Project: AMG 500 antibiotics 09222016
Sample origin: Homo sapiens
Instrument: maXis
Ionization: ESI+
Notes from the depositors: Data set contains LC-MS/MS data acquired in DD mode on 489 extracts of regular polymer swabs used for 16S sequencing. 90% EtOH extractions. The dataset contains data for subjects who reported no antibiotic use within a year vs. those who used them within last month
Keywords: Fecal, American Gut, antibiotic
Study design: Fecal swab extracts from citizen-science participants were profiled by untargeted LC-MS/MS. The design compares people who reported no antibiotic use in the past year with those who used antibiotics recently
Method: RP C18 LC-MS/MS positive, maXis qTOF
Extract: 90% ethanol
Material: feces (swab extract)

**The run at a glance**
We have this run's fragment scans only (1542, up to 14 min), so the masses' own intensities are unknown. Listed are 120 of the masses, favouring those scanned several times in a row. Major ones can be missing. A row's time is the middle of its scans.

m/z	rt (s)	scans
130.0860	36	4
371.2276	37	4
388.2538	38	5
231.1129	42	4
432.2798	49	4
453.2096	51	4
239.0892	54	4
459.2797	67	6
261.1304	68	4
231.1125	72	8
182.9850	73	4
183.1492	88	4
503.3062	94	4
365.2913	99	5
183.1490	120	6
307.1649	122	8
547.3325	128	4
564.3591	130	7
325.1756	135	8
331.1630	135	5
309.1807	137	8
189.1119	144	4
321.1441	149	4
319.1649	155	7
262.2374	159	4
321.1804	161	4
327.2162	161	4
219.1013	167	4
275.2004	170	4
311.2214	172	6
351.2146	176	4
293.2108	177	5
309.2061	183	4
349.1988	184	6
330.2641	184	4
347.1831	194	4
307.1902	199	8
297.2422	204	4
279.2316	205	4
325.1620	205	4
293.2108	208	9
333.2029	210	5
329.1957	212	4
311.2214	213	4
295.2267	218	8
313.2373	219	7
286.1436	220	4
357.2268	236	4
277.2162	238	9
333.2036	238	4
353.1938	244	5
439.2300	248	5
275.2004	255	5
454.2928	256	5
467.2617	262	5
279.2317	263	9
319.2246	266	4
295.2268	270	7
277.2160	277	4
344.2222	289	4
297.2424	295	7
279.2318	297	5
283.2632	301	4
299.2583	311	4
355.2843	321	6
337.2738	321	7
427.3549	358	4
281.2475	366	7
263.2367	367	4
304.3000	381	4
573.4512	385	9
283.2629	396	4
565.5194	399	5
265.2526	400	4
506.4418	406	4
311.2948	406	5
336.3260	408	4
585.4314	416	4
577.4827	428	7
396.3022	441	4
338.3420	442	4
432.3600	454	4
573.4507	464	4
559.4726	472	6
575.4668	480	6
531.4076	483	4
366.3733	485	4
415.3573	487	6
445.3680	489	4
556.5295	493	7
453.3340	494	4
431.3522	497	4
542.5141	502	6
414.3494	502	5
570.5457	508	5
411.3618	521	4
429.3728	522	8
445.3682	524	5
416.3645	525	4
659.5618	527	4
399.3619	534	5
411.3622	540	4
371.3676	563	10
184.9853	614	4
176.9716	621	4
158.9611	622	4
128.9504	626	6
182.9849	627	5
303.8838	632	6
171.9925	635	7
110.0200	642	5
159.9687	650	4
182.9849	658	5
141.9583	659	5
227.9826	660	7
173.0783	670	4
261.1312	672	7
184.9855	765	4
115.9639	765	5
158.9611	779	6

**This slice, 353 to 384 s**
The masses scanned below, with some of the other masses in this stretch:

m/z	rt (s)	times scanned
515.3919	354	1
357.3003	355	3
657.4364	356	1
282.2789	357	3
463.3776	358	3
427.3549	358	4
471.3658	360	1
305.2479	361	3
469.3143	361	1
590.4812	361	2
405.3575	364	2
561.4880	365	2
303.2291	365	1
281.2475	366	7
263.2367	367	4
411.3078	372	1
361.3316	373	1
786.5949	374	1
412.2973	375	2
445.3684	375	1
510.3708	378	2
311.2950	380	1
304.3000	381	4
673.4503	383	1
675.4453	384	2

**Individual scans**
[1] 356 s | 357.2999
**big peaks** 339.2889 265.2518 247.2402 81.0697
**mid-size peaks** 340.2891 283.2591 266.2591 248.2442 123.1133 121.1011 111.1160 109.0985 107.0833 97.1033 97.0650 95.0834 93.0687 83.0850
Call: Ion C21H41O4+, likely [M+H]+ of C21H40O4; structure open. (p = 0.95). Likely class: Glycerolipids.
Peaks:
  81.0697: C6H9+
  83.0850: C6H11+
  93.0687: C7H9+
  97.0650: C6H9O+
  111.1160: C8H15+
  121.1011: C9H13+
  265.2518: C18H33O+
  339.2889: C21H39O3+

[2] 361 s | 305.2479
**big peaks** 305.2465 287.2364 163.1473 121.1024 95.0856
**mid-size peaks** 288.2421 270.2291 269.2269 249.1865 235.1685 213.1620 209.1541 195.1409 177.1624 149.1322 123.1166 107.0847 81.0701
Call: The ion is C20H33O2+. (p = 1.00).
Peaks:
  81.0701: C6H9+
  95.0856: C7H11+
  107.0847: C8H11+
  123.1166: C9H15+
  149.1322: C11H17+
  163.1473: C12H19+
  177.1624: C13H21+
  209.1541: C13H21O2+
  235.1685: C15H23O2+
  269.2269: C20H29+
  287.2364: C20H31O+
  305.2465: precursor

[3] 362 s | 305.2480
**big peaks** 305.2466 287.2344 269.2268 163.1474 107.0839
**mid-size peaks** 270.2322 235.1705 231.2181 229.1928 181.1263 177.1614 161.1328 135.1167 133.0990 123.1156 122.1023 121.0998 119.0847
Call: The ion is C20H33O2+.

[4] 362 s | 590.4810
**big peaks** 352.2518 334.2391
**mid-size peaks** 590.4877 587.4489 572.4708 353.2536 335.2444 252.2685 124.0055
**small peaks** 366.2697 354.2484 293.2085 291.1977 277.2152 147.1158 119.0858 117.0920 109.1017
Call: The ion is C33H68NO5S+. (p = 0.97). Likely class: Fatty Acyls.
Peaks:
  109.1017: C8H13+
  119.0858: C9H11+
  124.0055: C2H6NO3S+
  147.1158: C11H15+
  252.2685: C17H34N+
  277.2152: C18H29O2+
  291.1977: C15H31O3S+
  334.2391: C17H36NO3S+
  352.2518: C17H38NO4S+
  572.4708: C33H66NO4S+

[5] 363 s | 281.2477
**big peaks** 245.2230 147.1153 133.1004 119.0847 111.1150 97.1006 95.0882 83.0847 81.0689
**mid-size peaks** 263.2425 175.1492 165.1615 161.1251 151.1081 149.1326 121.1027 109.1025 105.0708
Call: The ion is C18H33O2+.

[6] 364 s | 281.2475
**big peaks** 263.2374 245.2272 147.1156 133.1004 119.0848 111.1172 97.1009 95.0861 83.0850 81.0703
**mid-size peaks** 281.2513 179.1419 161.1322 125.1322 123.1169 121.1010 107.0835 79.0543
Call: Ion C18H33O2+, likely [M+H]+ of C18H32O2; structure open. (p = 0.81). Likely class: Fatty Acyls.
Peaks:
  79.0543: C6H7+
  81.0703: C6H9+
  83.0850: C6H11+
  95.0861: C7H11+
  97.1009: C7H13+
  111.1172: C8H15+
  119.0848: C9H11+
  121.1010: C9H13+
  123.1169: C9H15+
  125.1322: C9H17+
  133.1004: C10H13+
  147.1156: C11H15+
  179.1419: C12H19O+
  263.2374: C18H31O+

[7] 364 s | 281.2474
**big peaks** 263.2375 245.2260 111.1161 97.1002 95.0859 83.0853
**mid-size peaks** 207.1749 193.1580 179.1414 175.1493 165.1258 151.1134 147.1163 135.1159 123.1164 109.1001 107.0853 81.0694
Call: Ion C18H33O2+, likely [M+H]+ of C18H32O2; structure open. (p = 0.83). Likely class: Fatty Acyls.
Peaks:
  81.0694: C6H9+
  83.0853: C6H11+
  95.0859: C7H11+
  97.1002: C7H13+
  107.0853: C8H11+
  109.1001: C8H13+
  111.1161: C8H15+
  123.1164: C9H15+
  135.1159: C10H15+
  147.1163: C11H15+
  193.1580: C13H21O+
  245.2260: C18H29+
  263.2375: C18H31O+

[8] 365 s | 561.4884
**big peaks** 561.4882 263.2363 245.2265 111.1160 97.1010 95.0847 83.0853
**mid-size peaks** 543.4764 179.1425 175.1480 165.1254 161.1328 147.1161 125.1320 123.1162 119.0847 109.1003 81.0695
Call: Comes out with scan 6, and together they fit one molecule, C18H32O2, as [M+H]+ there and [2M+H]+ here. That would make the ion C36H65O4+.
Peaks:
  81.0695: C6H9+
  83.0853: C6H11+
  95.0847: C7H11+
  97.1010: C7H13+
  109.1003: C8H13+
  111.1160: C8H15+
  119.0847: C9H11+
  123.1162: C9H15+
  125.1320: C9H17+
  147.1161: C11H15+
  161.1328: C12H17+
  175.1480: C13H19+
  179.1425: C12H19O+
  245.2265: C18H29+
  263.2363: C18H31O+
  543.4764: C36H63O3+
  561.4882: precursor

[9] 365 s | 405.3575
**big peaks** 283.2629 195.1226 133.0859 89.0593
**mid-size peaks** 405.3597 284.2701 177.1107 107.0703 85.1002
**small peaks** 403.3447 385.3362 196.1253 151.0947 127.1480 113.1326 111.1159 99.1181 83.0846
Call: [M+H]+ of C23H48O5; a weak lead is 2-[2-[2-(2-pentadecoxyethoxy)ethoxy]ethoxy]ethanol, CCCCCCCCCCCCCCCOCCOCCOCCOCCO or something close to it. (p = 0.54). Likely class: Organooxygen compounds.
Peaks:
  83.0846: C6H11+
  85.1002: C6H13+
  107.0703: C4H11O3+
  113.1326: C8H17+
  195.1226: C8H19O5+
  405.3597: precursor

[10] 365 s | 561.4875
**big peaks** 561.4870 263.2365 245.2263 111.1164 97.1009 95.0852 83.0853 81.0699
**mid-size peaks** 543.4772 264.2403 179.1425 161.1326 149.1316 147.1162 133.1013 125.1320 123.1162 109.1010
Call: Comes out with scan 6, and the two masses fit one molecule, C18H32O2, as [M+H]+ there and [2M+H]+ here. The ion is then C36H65O4+.
Peaks:
  81.0699: C6H9+
  83.0853: C6H11+
  95.0852: C7H11+
  97.1009: C7H13+
  109.1010: C8H13+
  111.1164: C8H15+
  123.1162: C9H15+
  125.1320: C9H17+
  133.1013: C10H13+
  147.1162: C11H15+
  149.1316: C11H17+
  161.1326: C12H17+
  179.1425: C12H19O+
  245.2263: C18H29+
  263.2365: C18H31O+
  543.4772: C36H63O3+
  561.4870: precursor

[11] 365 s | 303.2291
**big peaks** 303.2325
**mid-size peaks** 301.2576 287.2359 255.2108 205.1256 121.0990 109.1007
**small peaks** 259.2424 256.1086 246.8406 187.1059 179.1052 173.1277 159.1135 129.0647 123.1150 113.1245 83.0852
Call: Elutes with scan 6, and together they fit one molecule, C18H32O2, as [M+H]+ there and [M+Na]+ here. Going by this scan only: By mass alone: 109.1007 C8H13+, 83.0852 C6H11+.

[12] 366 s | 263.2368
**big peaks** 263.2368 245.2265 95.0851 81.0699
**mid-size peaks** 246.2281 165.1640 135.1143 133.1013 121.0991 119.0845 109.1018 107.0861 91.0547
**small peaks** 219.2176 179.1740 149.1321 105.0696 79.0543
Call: Elutes with scan 6, and the two masses fit one molecule, C18H32O2, as [M+H]+ there and [M+H-H2O]+ here. So this ion is probably C18H31O+.
Peaks:
  79.0543: C6H7+
  81.0699: C6H9+
  91.0547: C7H7+
  95.0851: C7H11+
  105.0696: C8H9+
  107.0861: C8H11+
  109.1018: C8H13+
  119.0845: C9H11+
  133.1013: C10H13+
  149.1321: C11H17+
  165.1640: C12H21+
  245.2265: C18H29+
  263.2368: precursor

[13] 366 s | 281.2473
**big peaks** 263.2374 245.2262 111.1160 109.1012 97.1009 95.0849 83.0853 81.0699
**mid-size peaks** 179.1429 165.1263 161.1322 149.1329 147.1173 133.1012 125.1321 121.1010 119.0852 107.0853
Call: Ion C18H33O2+, likely [M+H]+ of C18H32O2; structure open. (p = 0.84). Likely class: Fatty Acyls.
Peaks:
  81.0699: C6H9+
  83.0853: C6H11+
  95.0849: C7H11+
  97.1009: C7H13+
  107.0853: C8H11+
  109.1012: C8H13+
  111.1160: C8H15+
  119.0852: C9H11+
  121.1010: C9H13+
  125.1321: C9H17+
  133.1012: C10H13+
  147.1173: C11H15+
  149.1329: C11H17+
  165.1263: C11H17O+
  179.1429: C12H19O+
  245.2262: C18H29+
  263.2374: C18H31O+

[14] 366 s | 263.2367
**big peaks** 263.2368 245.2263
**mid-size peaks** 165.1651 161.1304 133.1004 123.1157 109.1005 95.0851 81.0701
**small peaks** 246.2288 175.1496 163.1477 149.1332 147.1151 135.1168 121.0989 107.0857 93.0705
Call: Appears at about the same time as scan 6, and together they fit one molecule, C18H32O2, as [M+H]+ there and [M+H-H2O]+ here. So this ion is probably C18H31O+.
Peaks:
  81.0701: C6H9+
  93.0705: C7H9+
  95.0851: C7H11+
  107.0857: C8H11+
  109.1005: C8H13+
  123.1157: C9H15+
  133.1004: C10H13+
  135.1168: C10H15+
  163.1477: C12H19+
  245.2263: C18H29+
  263.2368: precursor

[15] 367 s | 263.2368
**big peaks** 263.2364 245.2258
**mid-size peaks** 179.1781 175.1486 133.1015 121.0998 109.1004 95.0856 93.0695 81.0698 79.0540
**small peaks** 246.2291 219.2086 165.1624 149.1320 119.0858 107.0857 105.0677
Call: Appears at about the same time as scan 6, and the two masses fit one molecule, C18H32O2, as [M+H]+ there and [M+H-H2O]+ here. So this ion is probably C18H31O+.
Peaks:
  79.0540: C6H7+
  81.0698: C6H9+
  93.0695: C7H9+
  95.0856: C7H11+
  107.0857: C8H11+
  109.1004: C8H13+
  119.0858: C9H11+
  133.1015: C10H13+
  149.1320: C11H17+
  165.1624: C12H21+
  175.1486: C13H19+
  179.1781: C13H23+
  245.2258: C18H29+
  263.2364: precursor

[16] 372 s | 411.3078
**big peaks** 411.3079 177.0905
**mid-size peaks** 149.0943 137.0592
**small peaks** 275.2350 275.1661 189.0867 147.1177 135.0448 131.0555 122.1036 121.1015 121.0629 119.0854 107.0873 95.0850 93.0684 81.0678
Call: By mass alone: 121.1015 C9H13+, 119.0854 C9H11+, 95.0850 C7H11+.

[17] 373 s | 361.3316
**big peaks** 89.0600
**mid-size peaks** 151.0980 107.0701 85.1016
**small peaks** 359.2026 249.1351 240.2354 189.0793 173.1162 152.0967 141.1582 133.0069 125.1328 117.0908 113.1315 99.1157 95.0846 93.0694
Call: Ion C21H45O4+, likely [M+H]+ of C21H44O4; structure open. (p = 0.93).
Peaks:
  85.1016: C6H13+
  95.0846: C7H11+
  99.1157: C7H15+
  107.0701: C4H11O3+
  113.1315: C8H17+
  117.0908: C6H13O2+
  125.1328: C9H17+
Ranked candidates for C21H44O4 [M+H]+:
  48% 2-[2-(2-pentadecoxyethoxy)ethoxy]ethanol, CCCCCCCCCCCCCCCOCCOCCOCCO
  52% something else

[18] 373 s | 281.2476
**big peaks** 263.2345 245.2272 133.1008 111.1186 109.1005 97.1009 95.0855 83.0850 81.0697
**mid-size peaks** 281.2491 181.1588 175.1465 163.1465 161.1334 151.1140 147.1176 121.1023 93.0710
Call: The ion is C18H33O2+. A better scan would help confirm this. (p = 0.98).
Peaks:
  81.0697: C6H9+
  83.0850: C6H11+
  95.0855: C7H11+
  97.1009: C7H13+
  109.1005: C8H13+
  133.1008: C10H13+
  181.1588: C12H21O+
  281.2491: precursor

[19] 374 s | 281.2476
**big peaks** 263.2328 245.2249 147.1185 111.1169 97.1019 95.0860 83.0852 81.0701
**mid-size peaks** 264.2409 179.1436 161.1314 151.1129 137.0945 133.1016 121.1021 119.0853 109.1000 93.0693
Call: The ion is C18H33O2+. A better scan would help confirm this. (p = 0.98).
Peaks:
  81.0701: C6H9+
  83.0852: C6H11+
  93.0693: C7H9+
  95.0860: C7H11+
  97.1019: C7H13+
  109.1000: C8H13+
  111.1169: C8H15+
  119.0853: C9H11+
  133.1016: C10H13+
  245.2249: C18H29+

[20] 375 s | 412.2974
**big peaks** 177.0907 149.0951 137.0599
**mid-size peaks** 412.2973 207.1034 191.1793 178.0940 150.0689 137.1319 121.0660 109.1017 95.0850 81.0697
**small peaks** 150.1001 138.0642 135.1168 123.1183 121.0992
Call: By mass alone: 137.1319 C10H17+, 137.0599 C8H9O2+, 135.1168 C10H15+, 95.0850 C7H11+, 81.0697 C6H9+.

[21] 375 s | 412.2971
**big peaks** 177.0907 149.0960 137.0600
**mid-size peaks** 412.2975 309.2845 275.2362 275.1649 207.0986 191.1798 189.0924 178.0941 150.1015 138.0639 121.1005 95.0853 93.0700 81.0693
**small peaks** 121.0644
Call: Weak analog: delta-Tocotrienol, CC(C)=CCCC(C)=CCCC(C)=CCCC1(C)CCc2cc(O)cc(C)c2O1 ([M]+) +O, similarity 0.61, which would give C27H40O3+. Formula candidates: C23H43NO3P+, score 0.09. By mass alone: 149.0960 C10H13O+, 137.0600 C8H9O2+, 121.1005 C9H13+, 121.0644 C8H9O+, 95.0853 C7H11+, 93.0700 C7H9+, 81.0693 C6H9+.

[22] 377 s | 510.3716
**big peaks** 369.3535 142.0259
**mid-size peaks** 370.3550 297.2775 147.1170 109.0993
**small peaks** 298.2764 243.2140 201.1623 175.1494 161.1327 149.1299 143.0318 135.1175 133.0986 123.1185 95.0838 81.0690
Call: Ion formula probably C29H53NO4P+. A better scan would help confirm this. (p = 0.71).
Peaks:
  81.0690: C6H9+
  142.0259: C2H9NO4P+
  147.1170: C11H15+
  161.1327: C12H17+

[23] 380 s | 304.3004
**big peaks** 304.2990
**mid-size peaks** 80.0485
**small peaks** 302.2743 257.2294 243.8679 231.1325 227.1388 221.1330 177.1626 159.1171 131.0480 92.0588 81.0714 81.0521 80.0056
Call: [M]+ of C21H38N; a weak lead is Cetylpyridinium, CCCCCCCCCCCCCCCC[n+]1ccccc1 or something close to it. (p = 0.60). Likely class: Pyridines and derivatives.
Peaks:
  80.0485: C5H6N+
  159.1171: C12H15+
  177.1626: C13H21+
  304.2990: precursor
Ranked candidates for C21H38N [M]+:
  39% Cetylpyridinium, CCCCCCCCCCCCCCCC[n+]1ccccc1
  61% something else

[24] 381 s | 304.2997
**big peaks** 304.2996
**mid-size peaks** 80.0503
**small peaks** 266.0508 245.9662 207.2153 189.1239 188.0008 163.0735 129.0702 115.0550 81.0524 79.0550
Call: Ion formula probably C21H38N+.

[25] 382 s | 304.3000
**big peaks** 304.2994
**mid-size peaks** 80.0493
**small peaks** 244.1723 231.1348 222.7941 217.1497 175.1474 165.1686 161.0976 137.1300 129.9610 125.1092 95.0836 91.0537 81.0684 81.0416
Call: The ion is C21H38N+. (p = 0.96). Likely class: Pyridines and derivatives. A better scan would help confirm this.
Peaks:
  80.0493: C5H6N+
  91.0537: C7H7+
  304.2994: precursor

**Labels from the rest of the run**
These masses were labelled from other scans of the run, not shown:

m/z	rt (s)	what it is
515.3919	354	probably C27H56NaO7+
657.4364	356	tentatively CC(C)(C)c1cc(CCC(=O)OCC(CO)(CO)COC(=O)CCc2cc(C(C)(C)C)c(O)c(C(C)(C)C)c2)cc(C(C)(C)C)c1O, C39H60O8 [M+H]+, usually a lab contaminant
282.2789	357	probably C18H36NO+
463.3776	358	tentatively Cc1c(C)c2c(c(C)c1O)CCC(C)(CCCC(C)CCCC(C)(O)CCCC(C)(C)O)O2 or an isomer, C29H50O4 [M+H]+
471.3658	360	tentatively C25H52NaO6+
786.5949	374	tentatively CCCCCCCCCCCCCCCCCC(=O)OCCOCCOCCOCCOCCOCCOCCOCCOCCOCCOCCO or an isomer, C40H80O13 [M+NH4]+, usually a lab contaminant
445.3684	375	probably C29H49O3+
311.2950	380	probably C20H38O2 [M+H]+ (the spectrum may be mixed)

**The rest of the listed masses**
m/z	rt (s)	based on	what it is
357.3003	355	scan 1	probably C21H40O4 [M+H]+
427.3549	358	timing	probably [M+H-2H2O]+ of the molecule that gives 463.3776 (C29H50O4)
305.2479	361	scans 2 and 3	C20H33O2+
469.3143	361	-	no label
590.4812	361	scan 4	C33H68NO5S+
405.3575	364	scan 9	tentatively 2-[2-[2-(2-pentadecoxyethoxy)ethoxy]ethoxy]ethanol or an isomer, C23H48O5 [M+H]+, usually a lab contaminant
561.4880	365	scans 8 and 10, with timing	probably [2M+H]+ of the molecule that gives 281.2475 (C18H32O2)
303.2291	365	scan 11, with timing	probably [M+Na]+ of the molecule that gives 281.2475 (C18H32O2)
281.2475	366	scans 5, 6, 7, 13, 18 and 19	probably C18H32O2 [M+H]+
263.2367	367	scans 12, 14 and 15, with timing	probably [M+H-H2O]+ of the molecule that gives 281.2475 (C18H32O2)
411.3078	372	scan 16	no label
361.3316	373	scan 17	probably C21H44O4 [M+H]+
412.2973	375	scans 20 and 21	no label
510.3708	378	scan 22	tentatively C29H53NO4P+
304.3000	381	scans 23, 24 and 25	tentatively Cetylpyridinium or an isomer, C21H38N [M]+, usually a lab contaminant
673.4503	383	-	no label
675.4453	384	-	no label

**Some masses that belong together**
- At 358 s, 2 masses probably come from one molecule, tentatively Cc1c(C)c2c(c(C)c1O)CCC(C)(CCCC(C)CCCC(C)(O)CCCC(C)(C)O)O2 or an isomer (C29H50O4): 463.3776 [M+H]+ and 427.3549 [M+H-2H2O]+.
- At 366 s, 4 masses probably come from one molecule, C18H32O2: 281.2475 [M+H]+, 303.2291 [M+Na]+, 263.2367 [M+H-H2O]+ and 561.4880 [2M+H]+.